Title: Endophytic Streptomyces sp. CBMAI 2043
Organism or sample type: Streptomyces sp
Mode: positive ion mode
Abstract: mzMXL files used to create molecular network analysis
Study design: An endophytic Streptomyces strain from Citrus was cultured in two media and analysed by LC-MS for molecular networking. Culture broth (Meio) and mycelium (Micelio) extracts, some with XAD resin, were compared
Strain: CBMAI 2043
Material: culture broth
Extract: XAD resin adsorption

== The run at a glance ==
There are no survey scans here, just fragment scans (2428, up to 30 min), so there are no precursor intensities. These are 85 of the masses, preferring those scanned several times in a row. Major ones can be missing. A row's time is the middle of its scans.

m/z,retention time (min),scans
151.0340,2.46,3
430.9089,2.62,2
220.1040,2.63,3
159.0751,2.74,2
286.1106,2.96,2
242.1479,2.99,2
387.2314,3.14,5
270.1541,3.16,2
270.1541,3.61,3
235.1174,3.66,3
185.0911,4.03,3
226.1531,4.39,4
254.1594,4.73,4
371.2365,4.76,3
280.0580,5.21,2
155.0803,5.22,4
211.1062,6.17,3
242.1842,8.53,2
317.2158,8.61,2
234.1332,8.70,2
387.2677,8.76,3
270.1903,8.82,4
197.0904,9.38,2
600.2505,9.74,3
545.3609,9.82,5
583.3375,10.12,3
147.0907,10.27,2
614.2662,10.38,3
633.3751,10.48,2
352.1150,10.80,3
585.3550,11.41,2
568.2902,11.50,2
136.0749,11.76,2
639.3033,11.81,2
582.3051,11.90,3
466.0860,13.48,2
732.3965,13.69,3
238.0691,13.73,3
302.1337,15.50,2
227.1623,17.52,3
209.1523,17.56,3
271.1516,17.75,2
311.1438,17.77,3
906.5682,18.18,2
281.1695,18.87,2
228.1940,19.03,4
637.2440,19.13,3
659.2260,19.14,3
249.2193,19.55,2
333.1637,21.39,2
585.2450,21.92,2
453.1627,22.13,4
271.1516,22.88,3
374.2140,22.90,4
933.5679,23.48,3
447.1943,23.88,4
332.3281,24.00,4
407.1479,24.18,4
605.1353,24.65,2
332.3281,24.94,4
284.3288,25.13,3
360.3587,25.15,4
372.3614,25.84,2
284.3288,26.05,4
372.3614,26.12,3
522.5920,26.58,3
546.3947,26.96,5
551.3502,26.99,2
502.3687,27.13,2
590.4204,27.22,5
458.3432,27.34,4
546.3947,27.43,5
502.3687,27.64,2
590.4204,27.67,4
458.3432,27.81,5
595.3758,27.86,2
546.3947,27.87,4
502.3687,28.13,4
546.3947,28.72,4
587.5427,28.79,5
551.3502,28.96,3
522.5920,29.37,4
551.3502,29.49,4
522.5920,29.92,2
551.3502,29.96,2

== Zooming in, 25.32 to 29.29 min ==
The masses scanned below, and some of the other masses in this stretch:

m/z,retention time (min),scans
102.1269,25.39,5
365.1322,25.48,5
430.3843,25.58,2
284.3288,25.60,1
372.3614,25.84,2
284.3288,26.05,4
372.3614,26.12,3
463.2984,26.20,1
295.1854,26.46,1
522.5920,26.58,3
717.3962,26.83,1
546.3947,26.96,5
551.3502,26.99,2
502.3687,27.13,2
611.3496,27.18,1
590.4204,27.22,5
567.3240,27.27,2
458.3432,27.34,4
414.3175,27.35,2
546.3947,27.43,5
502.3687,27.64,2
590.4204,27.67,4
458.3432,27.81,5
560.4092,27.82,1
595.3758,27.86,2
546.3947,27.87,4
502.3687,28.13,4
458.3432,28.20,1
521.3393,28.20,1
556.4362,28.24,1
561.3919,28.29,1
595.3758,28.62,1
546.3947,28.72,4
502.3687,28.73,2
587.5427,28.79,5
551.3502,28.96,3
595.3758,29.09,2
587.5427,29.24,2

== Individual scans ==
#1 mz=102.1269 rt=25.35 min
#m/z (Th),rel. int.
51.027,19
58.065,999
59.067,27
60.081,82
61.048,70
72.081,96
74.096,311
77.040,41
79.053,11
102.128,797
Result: Tentatively Triethylamine, CCN(CC)CC (C6H15N, [M+H]+). Estimated probability 0.63. Likely class: Organonitrogen compounds.
Ranked candidates for C6H15N [M+H]+: Triethylamine, CCN(CC)CC, p=0.63; not listed, p=0.37
Peak assignments: 102.128: precursor; 74.096: C4H12N+; 72.081: C4H10N+; 60.081: C3H10N+; 58.065: C3H8N+

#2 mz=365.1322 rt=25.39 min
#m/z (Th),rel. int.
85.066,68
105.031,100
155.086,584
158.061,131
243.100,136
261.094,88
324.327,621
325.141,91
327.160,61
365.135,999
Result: Ion formula probably C20H22NaO5+. Estimated probability 0.75.
Peak assignments: 365.135: precursor; 243.100: C13H16NaO3+; 155.086: C12H11+; 105.031: C5H6NaO+; 85.066: C5H9O+

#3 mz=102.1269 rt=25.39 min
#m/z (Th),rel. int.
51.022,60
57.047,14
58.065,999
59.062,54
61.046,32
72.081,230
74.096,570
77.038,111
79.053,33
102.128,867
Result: Tentatively Triethylamine, CCN(CC)CC (C6H15N, [M+H]+). Estimated probability 0.63. Likely class: Organonitrogen compounds.
Ranked candidates for C6H15N [M+H]+: Triethylamine, CCN(CC)CC, p=0.63; not listed, p=0.37
Peak assignments: 102.128: precursor; 74.096: C4H12N+; 72.081: C4H10N+; 58.065: C3H8N+

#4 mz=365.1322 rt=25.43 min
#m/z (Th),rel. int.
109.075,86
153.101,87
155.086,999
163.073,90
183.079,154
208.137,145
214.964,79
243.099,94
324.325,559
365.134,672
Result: Ion formula probably C20H22NaO5+. A better scan would help confirm this. Estimated probability 0.74.
Peak assignments: 365.134: precursor; 243.099: C13H16NaO3+; 163.073: C8H12NaO2+; 155.086: C12H11+

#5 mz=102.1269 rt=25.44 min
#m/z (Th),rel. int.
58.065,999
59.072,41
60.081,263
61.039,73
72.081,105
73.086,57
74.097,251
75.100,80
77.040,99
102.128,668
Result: Tentatively Triethylamine, CCN(CC)CC (C6H15N, [M+H]+). Estimated probability 0.63.
Ranked candidates for C6H15N [M+H]+: Triethylamine, CCN(CC)CC, p=0.63; not listed, p=0.37
Peak assignments: 102.128: precursor; 74.097: C4H12N+; 72.081: C4H10N+; 60.081: C3H10N+; 58.065: C3H8N+

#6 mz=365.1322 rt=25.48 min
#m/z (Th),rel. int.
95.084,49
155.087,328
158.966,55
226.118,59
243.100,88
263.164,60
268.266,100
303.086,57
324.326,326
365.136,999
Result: Ion formula probably C20H22NaO5+.

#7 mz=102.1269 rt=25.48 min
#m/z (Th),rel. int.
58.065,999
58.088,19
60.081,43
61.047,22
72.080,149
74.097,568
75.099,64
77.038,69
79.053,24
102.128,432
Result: Tentatively Triethylamine, CCN(CC)CC (C6H15N, [M+H]+). Estimated probability 0.63. Likely class: Organonitrogen compounds.
Ranked candidates for C6H15N [M+H]+: Triethylamine, CCN(CC)CC, p=0.63; not listed, p=0.37
Peak assignments: 102.128: precursor; 74.097: C4H12N+; 72.080: C4H10N+; 60.081: C3H10N+; 58.065: C3H8N+

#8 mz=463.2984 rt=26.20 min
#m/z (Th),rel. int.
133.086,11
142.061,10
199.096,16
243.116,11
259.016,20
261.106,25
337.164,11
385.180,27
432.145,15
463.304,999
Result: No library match. Formula: undetermined. By mass alone: 142.061 C5H8N3O2+, 133.086 C6H13O3+.

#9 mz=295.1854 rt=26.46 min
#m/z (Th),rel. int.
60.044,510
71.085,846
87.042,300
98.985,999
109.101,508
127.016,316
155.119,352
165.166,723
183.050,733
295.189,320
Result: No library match. Formula: undetermined. By mass alone: 109.101 C8H13+, 71.085 C5H11+, 60.044 C2H6NO+.

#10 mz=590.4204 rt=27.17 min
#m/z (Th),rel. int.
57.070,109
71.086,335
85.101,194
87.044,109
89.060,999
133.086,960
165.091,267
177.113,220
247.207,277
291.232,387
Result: Tentatively CCCCCCCCCc1ccc(OCCOCCOCCOCCOCCOCCOCCOCCO)cc1 or a related isomer (C31H56O9, [M+NH4]+). Estimated probability 0.52. Likely class: Phenol ethers.
Ranked candidates for C31H56O9 [M+NH4]+: CCCCCCCCCc1ccc(OCCOCCOCCOCCOCCOCCOCCOCCO)cc1, p=0.30; CCCCCCC(C)(C)c1ccc(OCCOCCOCCOCCOCCOCCOCCOCCO)cc1, p=0.20; not listed, p=0.50
Peak assignments: 291.232: C19H31O2+; 247.207: C17H27O+; 165.091: C10H13O2+; 87.044: C4H7O2+; 85.101: C6H13+; 71.086: C5H11+; 57.070: C4H9+

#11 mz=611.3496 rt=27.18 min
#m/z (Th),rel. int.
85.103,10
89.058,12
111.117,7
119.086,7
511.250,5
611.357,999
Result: Appears at about the same time as scan 10, and the two masses fit one molecule, C31H56O9, as [M+NH4]+ there and [M+K]+ here. So this ion is probably C31H56KO9+.

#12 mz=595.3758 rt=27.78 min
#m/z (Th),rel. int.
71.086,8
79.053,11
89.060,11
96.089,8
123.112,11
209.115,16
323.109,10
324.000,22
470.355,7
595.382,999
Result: Ion formula probably C31H56NaO9+. Another ion of the same compound would help confirm this.

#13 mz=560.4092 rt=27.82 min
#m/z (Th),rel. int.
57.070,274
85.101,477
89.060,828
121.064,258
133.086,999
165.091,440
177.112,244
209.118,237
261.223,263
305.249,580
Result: Likely formula C30H54O8 ([M+NH4]+, ion C30H58NO8+). Estimated probability 0.95.
Peak assignments: 305.249: C20H33O2+; 209.118: C12H17O3+; 165.091: C10H13O2+; 121.064: C8H9O+; 85.101: C6H13+; 57.070: C4H9+

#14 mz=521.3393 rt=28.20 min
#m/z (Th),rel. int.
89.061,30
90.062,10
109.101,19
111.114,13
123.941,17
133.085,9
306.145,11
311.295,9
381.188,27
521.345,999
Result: [M+NH4]+ of C25H45NO9, probably Pederin, C=C1CC(OC)(C(O)C(=O)NC(OC)C2CC(O)C(C)(C)C(CC(COC)OC)O2)OC(C)C1C.

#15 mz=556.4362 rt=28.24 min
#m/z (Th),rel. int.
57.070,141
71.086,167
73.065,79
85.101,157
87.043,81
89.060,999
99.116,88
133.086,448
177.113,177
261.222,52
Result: Likely Octaethylene glycol monododecyl ether, CCCCCCCCCCCCOCCOCCOCCOCCOCCOCCOCCOCCO or a close isomer (C28H58O9, [M+NH4]+). Estimated probability 0.72. Likely class: Organooxygen compounds.
Peak assignments: 261.222: C18H29O+; 177.113: C8H17O4+; 133.086: C6H13O3+; 99.116: C7H15+; 89.060: C4H9O2+; 85.101: C6H13+; 73.065: C4H9O+; 71.086: C5H11+; 57.070: C4H9+

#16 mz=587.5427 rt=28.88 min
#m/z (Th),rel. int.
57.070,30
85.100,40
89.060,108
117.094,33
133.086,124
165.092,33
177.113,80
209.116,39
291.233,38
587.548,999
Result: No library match. Formula: undetermined. By mass alone: 89.060 C4H9O2+, 57.070 C4H9+.

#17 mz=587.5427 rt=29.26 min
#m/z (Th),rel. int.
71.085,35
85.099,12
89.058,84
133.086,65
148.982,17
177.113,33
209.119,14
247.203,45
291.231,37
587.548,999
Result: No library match. Formula: undetermined. By mass alone: 133.086 C6H13O3+, 71.085 C5H11+.

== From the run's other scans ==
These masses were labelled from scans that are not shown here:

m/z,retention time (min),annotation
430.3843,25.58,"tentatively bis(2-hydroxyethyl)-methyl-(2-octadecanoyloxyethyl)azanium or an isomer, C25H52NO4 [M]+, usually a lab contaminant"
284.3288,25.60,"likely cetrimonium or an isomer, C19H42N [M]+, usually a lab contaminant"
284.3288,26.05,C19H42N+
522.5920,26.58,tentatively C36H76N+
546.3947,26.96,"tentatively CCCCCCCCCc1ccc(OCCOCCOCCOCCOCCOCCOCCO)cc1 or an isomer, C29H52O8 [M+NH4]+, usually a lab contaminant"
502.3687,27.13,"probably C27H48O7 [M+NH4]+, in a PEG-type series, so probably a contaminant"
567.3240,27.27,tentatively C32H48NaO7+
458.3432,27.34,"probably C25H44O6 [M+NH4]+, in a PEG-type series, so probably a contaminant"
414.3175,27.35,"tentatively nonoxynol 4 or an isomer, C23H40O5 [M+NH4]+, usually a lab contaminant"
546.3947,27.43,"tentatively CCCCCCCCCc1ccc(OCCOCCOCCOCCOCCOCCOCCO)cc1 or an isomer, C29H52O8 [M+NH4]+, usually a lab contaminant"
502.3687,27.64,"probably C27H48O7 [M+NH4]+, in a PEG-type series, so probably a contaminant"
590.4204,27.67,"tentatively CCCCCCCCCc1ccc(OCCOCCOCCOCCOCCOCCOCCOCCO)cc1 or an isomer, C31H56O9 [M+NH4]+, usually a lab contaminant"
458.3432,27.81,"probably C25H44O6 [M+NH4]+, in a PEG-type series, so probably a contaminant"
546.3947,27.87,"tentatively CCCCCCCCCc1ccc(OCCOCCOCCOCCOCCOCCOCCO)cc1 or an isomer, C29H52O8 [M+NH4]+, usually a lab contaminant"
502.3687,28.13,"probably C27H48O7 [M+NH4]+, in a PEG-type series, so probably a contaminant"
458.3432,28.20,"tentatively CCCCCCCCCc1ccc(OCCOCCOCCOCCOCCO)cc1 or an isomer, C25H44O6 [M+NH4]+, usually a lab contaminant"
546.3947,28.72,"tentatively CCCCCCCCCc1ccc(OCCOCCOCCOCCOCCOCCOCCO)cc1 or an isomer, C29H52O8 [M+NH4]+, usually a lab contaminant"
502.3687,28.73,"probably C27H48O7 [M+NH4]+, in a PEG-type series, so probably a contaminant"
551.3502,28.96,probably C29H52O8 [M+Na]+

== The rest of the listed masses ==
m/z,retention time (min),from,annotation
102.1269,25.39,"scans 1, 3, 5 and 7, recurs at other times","tentatively Triethylamine, C6H15N [M+H]+, usually a lab contaminant (perhaps background, or a peak's tail)"
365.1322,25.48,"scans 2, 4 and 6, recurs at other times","tentatively C20H22NaO5+ (perhaps background, or a peak's tail)"
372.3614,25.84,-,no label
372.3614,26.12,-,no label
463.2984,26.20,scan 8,no label
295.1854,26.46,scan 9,no label
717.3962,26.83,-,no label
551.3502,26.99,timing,"probably [M+Na]+ of the molecule that gives 546.3947 (tentatively CCCCCCCCCc1ccc(OCCOCCOCCOCCOCCOCCOCCO)cc1 or an isomer), usually a lab contaminant"
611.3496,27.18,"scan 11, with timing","probably [M+K]+ of the molecule that gives 590.4204 (tentatively CCCCCCCCCc1ccc(OCCOCCOCCOCCOCCOCCOCCOCCO)cc1 or an isomer), usually a lab contaminant"
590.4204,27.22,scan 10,"tentatively CCCCCCCCCc1ccc(OCCOCCOCCOCCOCCOCCOCCOCCO)cc1 or an isomer, C31H56O9 [M+NH4]+, usually a lab contaminant"
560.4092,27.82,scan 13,probably C30H54O8 [M+NH4]+
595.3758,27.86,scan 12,tentatively C31H56NaO9+
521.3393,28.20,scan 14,"likely Pederin, C25H45NO9 [M+NH4]+"
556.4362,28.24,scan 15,"likely Octaethylene glycol monododecyl ether or an isomer, C28H58O9 [M+NH4]+, usually a lab contaminant"
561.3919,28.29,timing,"probably [M+Na]+ of the molecule that gives 556.4362 (likely Octaethylene glycol monododecyl ether or an isomer), usually a lab contaminant"
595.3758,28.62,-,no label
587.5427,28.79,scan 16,no label
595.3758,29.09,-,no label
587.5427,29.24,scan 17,no label

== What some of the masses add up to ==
- At 26.96 min, 2 masses probably come from one molecule, tentatively CCCCCCCCCc1ccc(OCCOCCOCCOCCOCCOCCOCCO)cc1 or an isomer (C29H52O8), usually a lab contaminant: 546.3947 [M+NH4]+ and 551.3502 [M+Na]+.
- At 27.22 min, 2 masses probably come from one molecule, tentatively CCCCCCCCCc1ccc(OCCOCCOCCOCCOCCOCCOCCOCCO)cc1 or an isomer (C31H56O9), usually a lab contaminant: 590.4204 [M+NH4]+ and 611.3496 [M+K]+.
- At 28.24 min, 2 masses probably come from one molecule, likely Octaethylene glycol monododecyl ether or an isomer (C28H58O9), usually a lab contaminant: 556.4362 [M+NH4]+ and 561.3919 [M+Na]+.